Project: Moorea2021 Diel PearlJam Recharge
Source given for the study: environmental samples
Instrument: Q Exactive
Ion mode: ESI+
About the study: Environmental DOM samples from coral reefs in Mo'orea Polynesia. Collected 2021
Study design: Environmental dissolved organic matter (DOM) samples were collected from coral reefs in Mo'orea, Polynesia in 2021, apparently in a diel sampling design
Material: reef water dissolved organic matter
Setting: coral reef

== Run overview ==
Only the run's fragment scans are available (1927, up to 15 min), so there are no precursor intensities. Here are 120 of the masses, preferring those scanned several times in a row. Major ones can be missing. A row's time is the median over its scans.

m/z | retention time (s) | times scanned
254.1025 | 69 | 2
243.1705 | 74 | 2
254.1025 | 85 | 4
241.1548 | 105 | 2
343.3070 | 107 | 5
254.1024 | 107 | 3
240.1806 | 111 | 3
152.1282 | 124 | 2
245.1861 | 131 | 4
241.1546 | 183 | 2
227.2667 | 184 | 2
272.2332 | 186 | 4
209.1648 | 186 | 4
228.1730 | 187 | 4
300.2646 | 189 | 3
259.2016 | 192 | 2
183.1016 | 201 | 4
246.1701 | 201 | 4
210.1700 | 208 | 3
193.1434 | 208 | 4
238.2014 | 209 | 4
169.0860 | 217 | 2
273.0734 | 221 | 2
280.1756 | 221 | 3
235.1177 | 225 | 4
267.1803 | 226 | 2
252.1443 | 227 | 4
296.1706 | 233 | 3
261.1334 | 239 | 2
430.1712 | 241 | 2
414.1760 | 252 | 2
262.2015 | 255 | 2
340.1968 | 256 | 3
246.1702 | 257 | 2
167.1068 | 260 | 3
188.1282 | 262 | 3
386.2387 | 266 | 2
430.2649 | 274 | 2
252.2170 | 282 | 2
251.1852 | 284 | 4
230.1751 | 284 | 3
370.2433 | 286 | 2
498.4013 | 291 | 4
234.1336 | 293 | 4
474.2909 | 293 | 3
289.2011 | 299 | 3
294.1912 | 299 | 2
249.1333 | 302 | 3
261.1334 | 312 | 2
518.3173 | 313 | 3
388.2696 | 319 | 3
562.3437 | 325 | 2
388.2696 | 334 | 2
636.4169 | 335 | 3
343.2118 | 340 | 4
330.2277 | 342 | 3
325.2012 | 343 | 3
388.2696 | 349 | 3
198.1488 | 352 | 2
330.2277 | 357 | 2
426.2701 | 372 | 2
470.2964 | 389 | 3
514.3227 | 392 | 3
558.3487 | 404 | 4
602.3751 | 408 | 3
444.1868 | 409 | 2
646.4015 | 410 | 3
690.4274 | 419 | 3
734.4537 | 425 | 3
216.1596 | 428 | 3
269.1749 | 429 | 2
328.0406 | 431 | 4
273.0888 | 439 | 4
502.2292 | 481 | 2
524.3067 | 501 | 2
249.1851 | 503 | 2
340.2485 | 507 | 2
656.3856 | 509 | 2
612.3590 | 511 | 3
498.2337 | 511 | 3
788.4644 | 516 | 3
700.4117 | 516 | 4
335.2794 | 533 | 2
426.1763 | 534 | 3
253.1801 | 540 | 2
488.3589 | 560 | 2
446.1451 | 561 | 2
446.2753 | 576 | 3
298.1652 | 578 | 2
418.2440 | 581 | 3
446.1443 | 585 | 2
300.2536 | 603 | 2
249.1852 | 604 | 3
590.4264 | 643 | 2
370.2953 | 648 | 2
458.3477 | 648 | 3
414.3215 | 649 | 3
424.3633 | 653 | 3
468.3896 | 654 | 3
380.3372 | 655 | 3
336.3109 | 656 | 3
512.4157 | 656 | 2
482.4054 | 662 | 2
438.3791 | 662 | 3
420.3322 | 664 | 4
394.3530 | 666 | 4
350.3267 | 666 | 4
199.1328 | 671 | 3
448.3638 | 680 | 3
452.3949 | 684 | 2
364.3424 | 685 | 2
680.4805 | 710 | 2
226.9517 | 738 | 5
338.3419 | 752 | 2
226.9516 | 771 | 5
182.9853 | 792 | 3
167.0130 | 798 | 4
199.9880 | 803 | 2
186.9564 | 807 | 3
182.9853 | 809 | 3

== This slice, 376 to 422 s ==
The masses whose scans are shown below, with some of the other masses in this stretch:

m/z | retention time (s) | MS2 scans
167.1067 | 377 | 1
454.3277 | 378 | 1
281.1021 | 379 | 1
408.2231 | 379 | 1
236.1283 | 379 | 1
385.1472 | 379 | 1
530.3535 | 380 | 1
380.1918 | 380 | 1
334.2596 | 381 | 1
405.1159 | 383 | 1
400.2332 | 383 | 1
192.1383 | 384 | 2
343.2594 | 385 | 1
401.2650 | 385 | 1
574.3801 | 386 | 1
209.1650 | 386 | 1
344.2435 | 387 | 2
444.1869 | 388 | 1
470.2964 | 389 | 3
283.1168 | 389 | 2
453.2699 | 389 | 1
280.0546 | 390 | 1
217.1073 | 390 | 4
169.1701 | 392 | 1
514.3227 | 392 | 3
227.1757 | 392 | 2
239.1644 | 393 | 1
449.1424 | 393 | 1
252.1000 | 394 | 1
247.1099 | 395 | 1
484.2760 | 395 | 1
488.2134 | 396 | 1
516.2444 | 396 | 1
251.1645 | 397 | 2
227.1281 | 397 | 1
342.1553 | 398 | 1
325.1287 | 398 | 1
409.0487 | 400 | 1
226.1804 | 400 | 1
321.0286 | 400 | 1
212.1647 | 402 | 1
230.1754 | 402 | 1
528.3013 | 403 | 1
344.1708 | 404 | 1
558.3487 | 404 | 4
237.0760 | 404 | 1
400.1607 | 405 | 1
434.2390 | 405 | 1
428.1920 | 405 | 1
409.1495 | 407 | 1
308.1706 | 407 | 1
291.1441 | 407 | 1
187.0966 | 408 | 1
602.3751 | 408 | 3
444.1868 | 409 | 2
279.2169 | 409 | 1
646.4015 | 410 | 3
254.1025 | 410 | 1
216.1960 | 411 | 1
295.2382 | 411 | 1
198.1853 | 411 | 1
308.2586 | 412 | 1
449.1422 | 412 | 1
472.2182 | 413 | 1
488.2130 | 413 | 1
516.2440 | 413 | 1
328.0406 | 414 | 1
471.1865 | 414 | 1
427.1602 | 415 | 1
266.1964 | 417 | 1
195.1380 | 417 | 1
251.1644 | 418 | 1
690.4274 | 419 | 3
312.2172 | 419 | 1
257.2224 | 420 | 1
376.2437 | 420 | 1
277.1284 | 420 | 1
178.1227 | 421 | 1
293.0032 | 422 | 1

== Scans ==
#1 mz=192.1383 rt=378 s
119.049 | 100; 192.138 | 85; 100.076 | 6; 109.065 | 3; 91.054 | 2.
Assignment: The ion is C12H18NO+. Confidence 1.00. Class: Benzene and substituted derivatives.
Fragment ions: 100.076 = C5H10NO+ | 119.049 = C8H7O+ | 192.138 = C12H18NO+ precursor

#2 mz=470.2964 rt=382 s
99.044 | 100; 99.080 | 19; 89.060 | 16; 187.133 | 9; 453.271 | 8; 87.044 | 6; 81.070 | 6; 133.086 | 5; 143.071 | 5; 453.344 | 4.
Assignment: Ion C21H44NO10+, likely [M+NH4]+ of C21H40O10; structure open. Confidence 0.98.
Fragment ions: 81.070 = C6H9+ | 87.044 = C4H7O2+ | 89.060 = C4H9O2+ | 99.044 = C5H7O2+ | 99.080 = C6H11O+ | 133.086 = C6H13O3+ | 143.071 = C7H11O3+ | 187.133 = C10H19O3+ | 453.271 = C21H41O10+

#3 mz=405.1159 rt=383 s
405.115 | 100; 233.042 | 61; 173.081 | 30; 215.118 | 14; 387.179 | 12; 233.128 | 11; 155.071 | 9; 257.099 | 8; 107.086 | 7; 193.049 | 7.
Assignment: Ion C18H22NaO9+, likely [M+Na]+ of C18H22O9; structure open. Confidence 0.97.
Fragment ions: 107.086 = C8H11+ | 155.071 = C8H11O3+ | 173.081 = C8H13O4+ | 233.042 = C10H10NaO5+ | 257.099 = C10H18NaO6+ | 405.115 = C18H22NaO9+ precursor

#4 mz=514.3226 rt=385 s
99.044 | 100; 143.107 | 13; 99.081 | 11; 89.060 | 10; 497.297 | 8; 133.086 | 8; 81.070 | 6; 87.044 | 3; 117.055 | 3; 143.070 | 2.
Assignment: Ion C23H48NO11+, likely [M+NH4]+ of C23H44O11; structure open. Confidence 0.93.
Fragment ions: 81.070 = C6H9+ | 89.060 = C4H9O2+ | 99.044 = C5H7O2+ | 99.081 = C6H11O+ | 133.086 = C6H13O3+ | 143.107 = C8H15O2+ | 497.297 = C23H45O11+

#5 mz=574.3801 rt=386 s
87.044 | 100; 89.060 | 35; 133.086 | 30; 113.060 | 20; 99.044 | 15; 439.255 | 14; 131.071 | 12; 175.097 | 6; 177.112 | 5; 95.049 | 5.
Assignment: Ion C26H56NO12+, likely [M+NH4]+ of C26H52O12; structure open. Confidence 0.97.
Fragment ions: 87.044 = C4H7O2+ | 89.060 = C4H9O2+ | 95.049 = C6H7O+ | 99.044 = C5H7O2+ | 113.060 = C6H9O2+ | 131.071 = C6H11O3+ | 133.086 = C6H13O3+ | 175.097 = C8H15O4+ | 177.112 = C8H17O4+
Structure candidates for C26H52O12 [M+NH4]+, most likely first: CCCCOCCOCCOCCOCCOCCOCCOCCOCCOCCOCCOC(C)=O, p=11% | something else, p=89%

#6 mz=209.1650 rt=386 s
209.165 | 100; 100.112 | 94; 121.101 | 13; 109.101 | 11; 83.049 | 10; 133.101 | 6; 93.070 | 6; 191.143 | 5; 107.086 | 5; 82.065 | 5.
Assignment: Ion C12H21N2O+, likely [M+H]+ of C12H20N2O; structure open. Confidence 0.90.
Fragment ions: 82.065 = C5H8N+ | 83.049 = C5H7O+ | 93.070 = C7H9+ | 100.112 = C6H14N+ | 107.086 = C8H11+ | 109.101 = C8H13+ | 121.101 = C9H13+ | 133.101 = C10H13+ | 209.165 = C12H21N2O+ precursor

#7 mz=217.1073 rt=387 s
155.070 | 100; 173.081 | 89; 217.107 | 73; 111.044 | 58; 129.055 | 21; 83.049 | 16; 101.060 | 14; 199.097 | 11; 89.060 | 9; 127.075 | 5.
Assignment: The ion is C10H17O5+. Confidence 0.99.
Fragment ions: 83.049 = C5H7O+ | 89.060 = C4H9O2+ | 101.060 = C5H9O2+ | 111.044 = C6H7O2+ | 127.075 = C7H11O2+ | 129.055 = C6H9O3+ | 155.070 = C8H11O3+ | 173.081 = C8H13O4+ | 199.097 = C10H15O4+ | 217.107 = C10H17O5+ precursor

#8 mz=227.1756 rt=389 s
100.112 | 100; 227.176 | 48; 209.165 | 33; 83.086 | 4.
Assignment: The ion is C12H23N2O2+. Confidence 1.00.
Fragment ions: 83.086 = C6H11+ | 100.112 = C6H14N+ | 209.165 = C12H21N2O+ | 227.176 = C12H23N2O2+ precursor

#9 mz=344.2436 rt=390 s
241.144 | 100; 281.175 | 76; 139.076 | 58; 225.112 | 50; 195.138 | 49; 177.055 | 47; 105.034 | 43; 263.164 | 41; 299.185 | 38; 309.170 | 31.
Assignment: Ion C18H34NO5+, likely [M+NH4]+ of C18H30O5; structure open. Confidence 0.91.
Fragment ions: 105.034 = C7H5O+ | 139.076 = C8H11O2+ | 177.055 = C10H9O3+ | 195.138 = C12H19O2+ | 241.144 = C13H21O4+ | 263.164 = C16H23O3+ | 281.175 = C16H25O4+ | 299.185 = C16H27O5+

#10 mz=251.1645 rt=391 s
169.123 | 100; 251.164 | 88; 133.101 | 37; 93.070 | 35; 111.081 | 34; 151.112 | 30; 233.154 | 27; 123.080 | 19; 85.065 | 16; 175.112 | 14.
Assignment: The ion is C15H23O3+. Confidence 1.00.
Fragment ions: 85.065 = C5H9O+ | 93.070 = C7H9+ | 111.081 = C7H11O+ | 123.080 = C8H11O+ | 133.101 = C10H13+ | 151.112 = C10H15O+ | 169.123 = C10H17O2+ | 175.112 = C12H15O+ | 233.154 = C15H21O2+ | 251.164 = C15H23O3+ precursor

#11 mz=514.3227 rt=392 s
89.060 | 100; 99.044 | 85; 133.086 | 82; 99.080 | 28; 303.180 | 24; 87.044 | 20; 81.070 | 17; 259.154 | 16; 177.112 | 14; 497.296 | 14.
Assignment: Ion C23H48NO11+, likely [M+NH4]+ of C23H44O11; structure open. Confidence 0.96.
Fragment ions: 81.070 = C6H9+ | 87.044 = C4H7O2+ | 89.060 = C4H9O2+ | 99.044 = C5H7O2+ | 99.080 = C6H11O+ | 133.086 = C6H13O3+ | 177.112 = C8H17O4+ | 259.154 = C13H23O5+ | 497.296 = C23H45O11+

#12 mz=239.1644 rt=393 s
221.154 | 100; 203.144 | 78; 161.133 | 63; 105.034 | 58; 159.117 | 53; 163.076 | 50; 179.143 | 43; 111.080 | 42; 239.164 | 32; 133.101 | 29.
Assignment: Ion C14H23O3+, likely [M+H]+ of C14H22O3; structure open. Confidence 0.73.
Fragment ions: 105.034 = C7H5O+ | 111.080 = C7H11O+ | 133.101 = C10H13+ | 159.117 = C12H15+ | 161.133 = C12H17+ | 179.143 = C12H19O+ | 203.144 = C14H19O+ | 221.154 = C14H21O2+ | 239.164 = C14H23O3+ precursor

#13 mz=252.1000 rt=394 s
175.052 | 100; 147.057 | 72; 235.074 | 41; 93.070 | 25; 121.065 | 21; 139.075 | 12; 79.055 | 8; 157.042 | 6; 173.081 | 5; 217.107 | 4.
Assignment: Ion C10H19ClNO4+, likely [M+NH4]+ of C10H15ClO4; structure open. Confidence 0.95.
Fragment ions: 79.055 = C6H7+ | 93.070 = C7H9+ | 121.065 = C8H9O+ | 139.075 = C8H11O2+ | 147.057 = C7H12ClO+ | 157.042 = C8H10ClO+ | 173.081 = C8H13O4+ | 175.052 = C8H12ClO2+ | 235.074 = C10H16ClO4+

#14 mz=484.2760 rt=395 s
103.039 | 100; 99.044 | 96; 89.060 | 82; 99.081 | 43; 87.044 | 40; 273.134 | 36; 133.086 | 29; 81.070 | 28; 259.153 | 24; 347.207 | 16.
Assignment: Ion C21H42NO11+, likely [M+NH4]+ of C21H38O11; structure open. Confidence 0.99.
Fragment ions: 81.070 = C6H9+ | 87.044 = C4H7O2+ | 89.060 = C4H9O2+ | 99.044 = C5H7O2+ | 99.081 = C6H11O+ | 103.039 = C4H7O3+ | 133.086 = C6H13O3+ | 259.153 = C13H23O5+ | 347.207 = C17H31O7+

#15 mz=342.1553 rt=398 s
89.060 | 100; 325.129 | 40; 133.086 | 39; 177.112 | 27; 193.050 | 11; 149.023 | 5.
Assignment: Ion C16H24NO7+, likely [M+NH4]+ of C16H20O7; structure open. Confidence 0.97. Class: Benzene and substituted derivatives.
Fragment ions: 89.060 = C4H9O2+ | 133.086 = C6H13O3+ | 149.023 = C8H5O3+ | 177.112 = C8H17O4+ | 193.050 = C10H9O4+ | 325.129 = C16H21O7+
Structure candidates for C16H20O7 [M+NH4]+, most likely first: O=C1OCCOCCOCCOCCOC(=O)c2cccc1c2, p=25% | O=C1OCCOCCOCCOCCOC(=O)c2ccccc21, p=24% | something else, p=51%

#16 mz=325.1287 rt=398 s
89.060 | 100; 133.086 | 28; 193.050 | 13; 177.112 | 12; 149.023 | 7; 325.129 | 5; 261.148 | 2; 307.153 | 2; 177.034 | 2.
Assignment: Appears at about the same time as scan 15, and together they fit one molecule, C16H20O7, as [M+NH4]+ there and [M+H]+ here. So this ion is probably C16H21O7+.
Fragment ions: 89.060 = C4H9O2+ | 133.086 = C6H13O3+ | 149.023 = C8H5O3+ | 177.112 = C8H17O4+ | 193.050 = C10H9O4+ | 325.129 = C16H21O7+ precursor

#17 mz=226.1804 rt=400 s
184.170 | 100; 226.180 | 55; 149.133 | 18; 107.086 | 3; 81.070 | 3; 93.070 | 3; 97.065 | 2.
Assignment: The ion is C13H24NO2+. Confidence 1.00.
Fragment ions: 149.133 = C11H17+ | 184.170 = C11H22NO+ | 226.180 = C13H24NO2+ precursor
Structure candidates, most likely first: 11-acetamidoundecanoic acid, CC(=O)NCCCCCCCCCCC(=O)O as [M+H-H2O]+, p=42% | 1-acetyl-azacyclododecan-2-one, CC(=O)N1CCCCCCCCCCC1=O as [M+H]+, p=4% | something else, p=54%

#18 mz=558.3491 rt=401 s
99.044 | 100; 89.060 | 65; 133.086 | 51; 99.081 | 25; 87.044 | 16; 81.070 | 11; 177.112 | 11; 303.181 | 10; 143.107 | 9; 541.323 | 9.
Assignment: Ion C25H52NO12+, likely [M+NH4]+ of C25H48O12; structure open. Confidence 0.99.
Fragment ions: 81.070 = C6H9+ | 87.044 = C4H7O2+ | 89.060 = C4H9O2+ | 99.044 = C5H7O2+ | 99.081 = C6H11O+ | 133.086 = C6H13O3+ | 143.107 = C8H15O2+ | 177.112 = C8H17O4+ | 303.181 = C15H27O6+ | 541.323 = C25H49O12+

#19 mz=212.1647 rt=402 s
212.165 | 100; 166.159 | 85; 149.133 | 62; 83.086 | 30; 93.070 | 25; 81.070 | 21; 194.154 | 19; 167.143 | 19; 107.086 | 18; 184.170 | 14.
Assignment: The ion is C12H22NO2+. Confidence 1.00.
Fragment ions: 81.070 = C6H9+ | 83.086 = C6H11+ | 93.070 = C7H9+ | 107.086 = C8H11+ | 149.133 = C11H17+ | 166.159 = C11H20N+ | 167.143 = C11H19O+ | 184.170 = C11H22NO+ | 194.154 = C12H20NO+ | 212.165 = C12H22NO2+ precursor

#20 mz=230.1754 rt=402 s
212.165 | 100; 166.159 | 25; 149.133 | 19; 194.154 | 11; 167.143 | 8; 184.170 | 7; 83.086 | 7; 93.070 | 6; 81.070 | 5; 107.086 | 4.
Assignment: Ion C12H24NO3+, likely [M+H]+ of C12H23NO3; structure open. Confidence 0.98. Class: Fatty Acyls.
Fragment ions: 81.070 = C6H9+ | 83.086 = C6H11+ | 93.070 = C7H9+ | 107.086 = C8H11+ | 149.133 = C11H17+ | 166.159 = C11H20N+ | 167.143 = C11H19O+ | 184.170 = C11H22NO+ | 194.154 = C12H20NO+ | 212.165 = C12H22NO2+
Structure candidates for C12H23NO3 [M+H]+, most likely first: 12-amino-12-oxododecanoic acid, NC(=O)CCCCCCCCCCC(=O)O (in silico), p=21% | something else, p=79%

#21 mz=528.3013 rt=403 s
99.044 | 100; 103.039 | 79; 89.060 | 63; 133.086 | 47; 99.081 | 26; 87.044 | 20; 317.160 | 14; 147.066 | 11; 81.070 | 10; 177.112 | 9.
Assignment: Ion C23H46NO12+, likely [M+NH4]+ of C23H42O12; structure open. Confidence 0.98.
Fragment ions: 81.070 = C6H9+ | 87.044 = C4H7O2+ | 89.060 = C4H9O2+ | 99.044 = C5H7O2+ | 99.081 = C6H11O+ | 103.039 = C4H7O3+ | 133.086 = C6H13O3+ | 147.066 = C6H11O4+ | 177.112 = C8H17O4+

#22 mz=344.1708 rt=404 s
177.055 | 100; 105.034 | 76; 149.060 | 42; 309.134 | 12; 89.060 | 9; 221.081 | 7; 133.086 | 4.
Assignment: The ion is C16H26NO7+. Confidence 1.00. Class: Benzene and substituted derivatives.
Fragment ions: 89.060 = C4H9O2+ | 105.034 = C7H5O+ | 149.060 = C9H9O2+ | 177.055 = C10H9O3+ | 309.134 = C16H21O6+

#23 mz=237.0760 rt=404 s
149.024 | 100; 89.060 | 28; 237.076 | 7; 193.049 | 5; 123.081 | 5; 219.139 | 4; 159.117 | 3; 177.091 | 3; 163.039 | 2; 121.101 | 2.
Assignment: The ion is C12H13O5+. Confidence 1.00.
Fragment ions: 89.060 = C4H9O2+ | 123.081 = C8H11O+ | 149.024 = C8H5O3+ | 193.049 = C10H9O4+ | 237.076 = C12H13O5+ precursor

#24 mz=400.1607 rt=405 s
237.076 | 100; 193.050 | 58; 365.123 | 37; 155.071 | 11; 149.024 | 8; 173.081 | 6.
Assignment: Ion C18H26NO9+, likely [M+NH4]+ of C18H22O9; structure open. Confidence 0.99. Class: Carboxylic acids and derivatives.
Fragment ions: 149.024 = C8H5O3+ | 155.071 = C8H11O3+ | 173.081 = C8H13O4+ | 193.050 = C10H9O4+ | 237.076 = C12H13O5+ | 365.123 = C18H21O8+

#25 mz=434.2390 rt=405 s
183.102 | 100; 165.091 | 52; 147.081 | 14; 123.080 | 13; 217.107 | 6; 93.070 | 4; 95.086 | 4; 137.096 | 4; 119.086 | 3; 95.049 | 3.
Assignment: Ion C20H36NO9+, likely [M+NH4]+ of C20H32O9; structure open. Confidence 0.99.
Fragment ions: 93.070 = C7H9+ | 123.080 = C8H11O+ | 147.081 = C10H11O+ | 165.091 = C10H13O2+ | 183.102 = C10H15O3+ | 217.107 = C10H17O5+

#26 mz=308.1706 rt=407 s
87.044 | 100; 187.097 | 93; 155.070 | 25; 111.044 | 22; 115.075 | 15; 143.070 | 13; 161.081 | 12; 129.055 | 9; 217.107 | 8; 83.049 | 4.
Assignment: Ion C13H26NO7+, likely [M+NH4]+ of C13H22O7; structure open. Confidence 0.99.
Fragment ions: 87.044 = C4H7O2+ | 111.044 = C6H7O2+ | 115.075 = C6H11O2+ | 129.055 = C6H9O3+ | 143.070 = C7H11O3+ | 155.070 = C8H11O3+ | 161.081 = C7H13O4+ | 187.097 = C9H15O4+ | 217.107 = C10H17O5+
Structure candidates for C13H22O7 [M+NH4]+, most likely first: COC(=O)CCCCC(=O)OCCOCCOC(C)=O (in silico), p=11% | something else, p=89%

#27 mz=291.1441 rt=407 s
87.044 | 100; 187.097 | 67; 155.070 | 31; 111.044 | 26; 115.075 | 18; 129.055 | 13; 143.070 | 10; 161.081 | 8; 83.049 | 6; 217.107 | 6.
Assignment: Appears at about the same time as scan 26, and together they fit one molecule, C13H22O7, as [M+NH4]+ there and [M+H]+ here. The ion is then C13H23O7+.
Fragment ions: 83.049 = C5H7O+ | 87.044 = C4H7O2+ | 111.044 = C6H7O2+ | 115.075 = C6H11O2+ | 129.055 = C6H9O3+ | 143.070 = C7H11O3+ | 155.070 = C8H11O3+ | 161.081 = C7H13O4+ | 187.097 = C9H15O4+ | 217.107 = C10H17O5+

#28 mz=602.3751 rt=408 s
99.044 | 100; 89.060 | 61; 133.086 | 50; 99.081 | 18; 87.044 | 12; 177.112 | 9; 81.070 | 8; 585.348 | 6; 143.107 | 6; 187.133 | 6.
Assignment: Ion C27H56NO13+, likely [M+NH4]+ of C27H52O13; structure open. Confidence 1.00.
Fragment ions: 81.070 = C6H9+ | 87.044 = C4H7O2+ | 89.060 = C4H9O2+ | 99.044 = C5H7O2+ | 99.081 = C6H11O+ | 133.086 = C6H13O3+ | 143.107 = C8H15O2+ | 177.112 = C8H17O4+ | 187.133 = C10H19O3+ | 585.348 = C27H53O13+

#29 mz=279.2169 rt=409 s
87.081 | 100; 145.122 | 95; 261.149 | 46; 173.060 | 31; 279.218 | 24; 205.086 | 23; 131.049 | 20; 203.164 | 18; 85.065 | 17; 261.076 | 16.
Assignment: Ion C14H31O5+, likely [M+H]+ of C14H30O5; structure open. Confidence 0.93. Class: Organooxygen compounds.
Fragment ions: 85.065 = C5H9O+ | 87.081 = C5H11O+ | 145.122 = C8H17O2+ | 203.164 = C11H23O3+ | 279.218 = C14H31O5+ precursor
Structure candidates for C14H30O5 [M+H]+, most likely first: CCOCC(C)OCC(C)OCC(C)OCC(C)O, p=22% | 2-[2-[2-(2-ethoxypropoxy)propoxy]propoxy]propan-1-ol, CCOC(C)COC(C)COC(C)COC(C)CO, p=10% | something else, p=68%

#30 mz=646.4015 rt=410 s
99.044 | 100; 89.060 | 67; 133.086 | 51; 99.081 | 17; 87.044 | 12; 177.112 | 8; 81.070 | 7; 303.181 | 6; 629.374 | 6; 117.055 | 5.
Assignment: Ion C29H60NO14+, likely [M+NH4]+ of C29H56O14; structure open. Confidence 0.99. Class: Carboxylic acids and derivatives.
Fragment ions: 81.070 = C6H9+ | 87.044 = C4H7O2+ | 89.060 = C4H9O2+ | 99.044 = C5H7O2+ | 99.081 = C6H11O+ | 117.055 = C5H9O3+ | 133.086 = C6H13O3+ | 177.112 = C8H17O4+ | 303.181 = C15H27O6+ | 629.374 = C29H57O14+
Structure candidates for C29H56O14 [M+NH4]+, most likely first: C#CCOCCOCCOCCOCCOCCOCCOCCOCCOCCOCCOCCOCCOCCO, p=21% | something else, p=79%

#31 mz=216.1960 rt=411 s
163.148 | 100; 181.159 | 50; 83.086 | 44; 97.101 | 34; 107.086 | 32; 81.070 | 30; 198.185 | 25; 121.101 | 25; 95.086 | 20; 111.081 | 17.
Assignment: The ion is C12H26NO2+. Confidence 1.00.
Fragment ions: 81.070 = C6H9+ | 83.086 = C6H11+ | 95.086 = C7H11+ | 97.101 = C7H13+ | 107.086 = C8H11+ | 111.081 = C7H11O+ | 121.101 = C9H13+ | 163.148 = C12H19+ | 181.159 = C12H21O+ | 198.185 = C12H24NO+

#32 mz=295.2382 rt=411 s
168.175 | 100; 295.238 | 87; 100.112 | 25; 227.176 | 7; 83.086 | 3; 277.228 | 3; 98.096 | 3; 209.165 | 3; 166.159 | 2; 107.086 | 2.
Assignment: The ion is C17H31N2O2+. Confidence 0.97.
Fragment ions: 100.112 = C6H14N+ | 168.175 = C11H22N+ | 227.176 = C12H23N2O2+ | 295.238 = C17H31N2O2+ precursor

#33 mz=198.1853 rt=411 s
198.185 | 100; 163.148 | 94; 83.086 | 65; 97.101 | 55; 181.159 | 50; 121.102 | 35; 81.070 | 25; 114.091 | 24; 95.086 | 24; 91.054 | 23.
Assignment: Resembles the [M+H-H2O]+ spectrum of 3-hydroxylauric acid (CCCCCCCCCC(O)CC(=O)O, m/z 199.1693); the precursor differs by +HN -O. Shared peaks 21, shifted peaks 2. That gives C12H24NO+. Reads as O replaced by NH (such as acid to amide). The formula is firmer than the structure.
Fragment ions: 81.070 = C6H9+ | 83.086 = C6H11+ | 95.086 = C7H11+ | 97.101 = C7H13+ | 114.091 = C6H12NO+ | 121.102 = C9H13+ | 163.148 = C12H19+ | 181.159 = C12H21O+ | 198.185 = C12H24NO+ precursor

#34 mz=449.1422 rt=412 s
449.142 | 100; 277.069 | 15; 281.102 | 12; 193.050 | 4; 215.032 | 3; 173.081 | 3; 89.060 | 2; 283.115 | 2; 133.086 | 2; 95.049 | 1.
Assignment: Ion C20H26NaO10+, likely [M+Na]+ of C20H26O10; structure open. Confidence 0.99. Class: Carboxylic acids and derivatives.
Fragment ions: 89.060 = C4H9O2+ | 95.049 = C6H7O+ | 133.086 = C6H13O3+ | 173.081 = C8H13O4+ | 193.050 = C10H9O4+ | 215.032 = C10H8NaO4+ | 277.069 = C12H14NaO6+ | 281.102 = C14H17O6+ | 283.115 = C12H20NaO6+ | 449.142 = C20H26NaO10+ precursor

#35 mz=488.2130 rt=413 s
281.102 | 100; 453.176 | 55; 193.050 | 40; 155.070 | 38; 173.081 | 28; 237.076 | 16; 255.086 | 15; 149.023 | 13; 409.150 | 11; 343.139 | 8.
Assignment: Ion C22H34NO11+, likely [M+NH4]+ of C22H30O11; structure open. Confidence 0.75.
Fragment ions: 149.023 = C8H5O3+ | 155.070 = C8H11O3+ | 173.081 = C8H13O4+ | 193.050 = C10H9O4+ | 237.076 = C12H13O5+ | 255.086 = C12H15O6+ | 281.102 = C14H17O6+ | 343.139 = C16H23O8+ | 409.150 = C20H25O9+ | 453.176 = C22H29O10+

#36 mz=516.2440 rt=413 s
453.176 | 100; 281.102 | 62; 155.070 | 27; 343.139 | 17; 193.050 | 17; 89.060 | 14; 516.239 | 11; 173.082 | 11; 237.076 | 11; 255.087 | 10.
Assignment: Ion C24H38NO11+, likely [M+NH4]+ of C24H34O11; structure open. Confidence 0.78.
Fragment ions: 89.060 = C4H9O2+ | 155.070 = C8H11O3+ | 173.082 = C8H13O4+ | 193.050 = C10H9O4+ | 237.076 = C12H13O5+ | 255.087 = C12H15O6+ | 281.102 = C14H17O6+ | 343.139 = C16H23O8+ | 453.176 = C22H29O10+ | 516.239 = C24H38NO11+ precursor

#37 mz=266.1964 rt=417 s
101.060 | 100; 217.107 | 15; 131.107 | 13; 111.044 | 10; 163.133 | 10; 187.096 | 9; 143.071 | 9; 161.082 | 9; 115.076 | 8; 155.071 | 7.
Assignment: Ion C12H28NO5+, likely [M+NH4]+ of C12H24O5; structure open. Confidence 0.97.
Fragment ions: 101.060 = C5H9O2+ | 111.044 = C6H7O2+ | 115.076 = C6H11O2+ | 131.107 = C7H15O2+ | 143.071 = C7H11O3+ | 163.133 = C8H19O3+

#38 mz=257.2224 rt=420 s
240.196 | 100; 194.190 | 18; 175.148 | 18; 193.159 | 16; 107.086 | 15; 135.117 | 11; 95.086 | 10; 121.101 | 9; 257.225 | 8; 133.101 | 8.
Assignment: Ion C14H29N2O2+, likely [M+H]+ of C14H28N2O2; structure open. Confidence 0.76. Class: Fatty Acyls.
Fragment ions: 95.086 = C7H11+ | 107.086 = C8H11+ | 121.101 = C9H13+ | 133.101 = C10H13+ | 135.117 = C10H15+ | 175.148 = C13H19+ | 193.159 = C13H21O+ | 194.190 = C13H24N+ | 240.196 = C14H26NO2+ | 257.225 = C14H29N2O2+ precursor
Structure candidates, most likely first: tetradecanediamide, NC(=O)CCCCCCCCCCCCC(N)=O as [M+H]+, p=44% | 13-cyanotridecanoic acid, N#CCCCCCCCCCCCCC(=O)O as [M+NH4]+, p=7% | something else, p=49%

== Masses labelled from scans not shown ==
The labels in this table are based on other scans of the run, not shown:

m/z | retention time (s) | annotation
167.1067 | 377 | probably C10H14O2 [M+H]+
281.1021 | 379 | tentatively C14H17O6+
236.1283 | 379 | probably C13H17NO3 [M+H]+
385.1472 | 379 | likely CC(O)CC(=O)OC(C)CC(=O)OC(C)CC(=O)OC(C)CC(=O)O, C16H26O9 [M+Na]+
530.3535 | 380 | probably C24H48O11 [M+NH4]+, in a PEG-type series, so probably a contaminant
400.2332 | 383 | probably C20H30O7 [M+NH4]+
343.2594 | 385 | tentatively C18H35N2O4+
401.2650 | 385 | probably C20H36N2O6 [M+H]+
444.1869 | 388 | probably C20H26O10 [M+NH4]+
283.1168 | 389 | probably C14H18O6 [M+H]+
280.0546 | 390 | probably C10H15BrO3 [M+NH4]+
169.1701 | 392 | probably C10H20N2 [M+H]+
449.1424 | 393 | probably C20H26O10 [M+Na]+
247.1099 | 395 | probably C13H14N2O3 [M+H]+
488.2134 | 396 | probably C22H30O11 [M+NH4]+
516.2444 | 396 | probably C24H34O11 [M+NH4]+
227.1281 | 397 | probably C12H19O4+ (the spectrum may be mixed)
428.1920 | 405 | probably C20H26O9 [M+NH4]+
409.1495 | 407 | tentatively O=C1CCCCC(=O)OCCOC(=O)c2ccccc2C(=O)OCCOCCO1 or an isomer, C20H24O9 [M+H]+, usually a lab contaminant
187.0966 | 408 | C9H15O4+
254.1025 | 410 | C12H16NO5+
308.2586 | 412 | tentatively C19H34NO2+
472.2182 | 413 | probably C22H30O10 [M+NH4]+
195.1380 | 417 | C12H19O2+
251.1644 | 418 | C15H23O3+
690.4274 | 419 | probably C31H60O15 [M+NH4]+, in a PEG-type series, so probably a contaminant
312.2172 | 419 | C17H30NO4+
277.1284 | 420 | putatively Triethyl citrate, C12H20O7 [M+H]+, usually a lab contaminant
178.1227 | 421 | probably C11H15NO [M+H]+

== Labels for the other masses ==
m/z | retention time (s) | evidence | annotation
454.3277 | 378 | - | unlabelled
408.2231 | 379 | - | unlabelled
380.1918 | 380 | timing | probably [M+NH4]+ of the molecule that gives 385.1472 (C16H26O9)
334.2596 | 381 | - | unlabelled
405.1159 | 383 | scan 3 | probably C18H22O9 [M+Na]+
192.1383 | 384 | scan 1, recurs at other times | C12H18NO+ (perhaps background, or a peak's tail)
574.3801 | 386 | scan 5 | probably C26H52O12 [M+NH4]+, in a PEG-type series, so probably a contaminant
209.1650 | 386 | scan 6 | probably C12H20N2O [M+H]+
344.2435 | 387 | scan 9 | probably C18H30O5 [M+NH4]+
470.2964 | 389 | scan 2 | probably C21H40O10 [M+NH4]+, in a PEG-type series, so probably a contaminant
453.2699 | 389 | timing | probably [M+H]+ of the molecule that gives 470.2964 (C21H40O10), in a PEG-type series, so probably a contaminant
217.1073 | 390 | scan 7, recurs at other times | C10H17O5+ (perhaps background, or a peak's tail)
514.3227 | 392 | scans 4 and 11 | probably C23H44O11 [M+NH4]+, in a PEG-type series, so probably a contaminant
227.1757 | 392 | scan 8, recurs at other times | C12H23N2O2+ (perhaps background, or a peak's tail)
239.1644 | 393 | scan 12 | probably C14H22O3 [M+H]+
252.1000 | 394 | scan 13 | probably C10H15ClO4 [M+NH4]+
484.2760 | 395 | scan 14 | probably C21H38O11 [M+NH4]+
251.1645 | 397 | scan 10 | C15H23O3+
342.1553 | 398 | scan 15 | probably C16H20O7 [M+NH4]+
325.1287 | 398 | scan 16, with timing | probably [M+H]+ of the molecule that gives 342.1553 (C16H20O7)
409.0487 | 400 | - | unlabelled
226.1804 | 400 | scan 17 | C13H24NO2+
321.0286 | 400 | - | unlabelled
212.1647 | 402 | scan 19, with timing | probably [M+H-H2O]+ of the molecule that gives 230.1754 (C12H23NO3)
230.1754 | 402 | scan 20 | probably C12H23NO3 [M+H]+
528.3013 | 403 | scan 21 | probably C23H42O12 [M+NH4]+
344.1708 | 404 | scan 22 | C16H26NO7+
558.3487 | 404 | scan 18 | probably C25H48O12 [M+NH4]+, in a PEG-type series, so probably a contaminant
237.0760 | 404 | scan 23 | C12H13O5+
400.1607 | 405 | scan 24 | probably C18H22O9 [M+NH4]+
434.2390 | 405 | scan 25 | probably C20H32O9 [M+NH4]+
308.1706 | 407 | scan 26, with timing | probably [M+NH4]+ of the molecule that gives 291.1441 (C13H22O7)
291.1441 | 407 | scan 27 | probably C13H22O7 [M+H]+
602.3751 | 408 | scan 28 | probably C27H52O13 [M+NH4]+, in a PEG-type series, so probably a contaminant
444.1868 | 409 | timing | probably [M+NH4]+ of the molecule that gives 449.1422 (C20H26O10)
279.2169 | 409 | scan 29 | probably C14H30O5 [M+H]+
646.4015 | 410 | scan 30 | probably C29H56O14 [M+NH4]+, in a PEG-type series, so probably a contaminant
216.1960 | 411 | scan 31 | C12H26NO2+
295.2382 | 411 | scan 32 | C17H31N2O2+
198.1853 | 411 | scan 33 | C12H24NO+
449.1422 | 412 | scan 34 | probably C20H26O10 [M+Na]+
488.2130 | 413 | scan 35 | probably C22H30O11 [M+NH4]+
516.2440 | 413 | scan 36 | probably C24H34O11 [M+NH4]+
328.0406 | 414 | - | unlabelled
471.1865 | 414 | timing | probably [M+H]+ of the molecule that gives 488.2130 (C22H30O11)
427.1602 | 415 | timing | probably [M+H]+ of the molecule that gives 449.1422 (C20H26O10)
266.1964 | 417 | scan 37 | probably C12H24O5 [M+NH4]+
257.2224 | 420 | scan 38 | probably C14H28N2O2 [M+H]+
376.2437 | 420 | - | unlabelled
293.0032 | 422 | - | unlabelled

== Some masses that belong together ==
- At 379 s, 2 masses probably come from one molecule, likely CC(O)CC(=O)OC(C)CC(=O)OC(C)CC(=O)OC(C)CC(=O)O (C16H26O9): 385.1472 [M+Na]+ and 380.1918 [M+NH4]+.
- At 389 s, 2 masses probably come from one molecule, C21H40O10, in a PEG-type series, so probably a contaminant: 470.2964 [M+NH4]+ and 453.2699 [M+H]+.
- At 398 s, 2 masses probably come from one molecule, C16H20O7: 342.1553 [M+NH4]+ and 325.1287 [M+H]+.
- At 402 s, 2 masses probably come from one molecule, C12H23NO3: 230.1754 [M+H]+ and 212.1647 [M+H-H2O]+.
- At 407 s, 2 masses probably come from one molecule, C13H22O7: 291.1441 [M+H]+ and 308.1706 [M+NH4]+.
- At 412 s, 3 masses probably come from one molecule, C20H26O10: 449.1422 [M+Na]+, 427.1602 [M+H]+ and 444.1868 [M+NH4]+.
- At 413 s, 2 masses probably come from one molecule, C22H30O11: 488.2130 [M+NH4]+ and 471.1865 [M+H]+.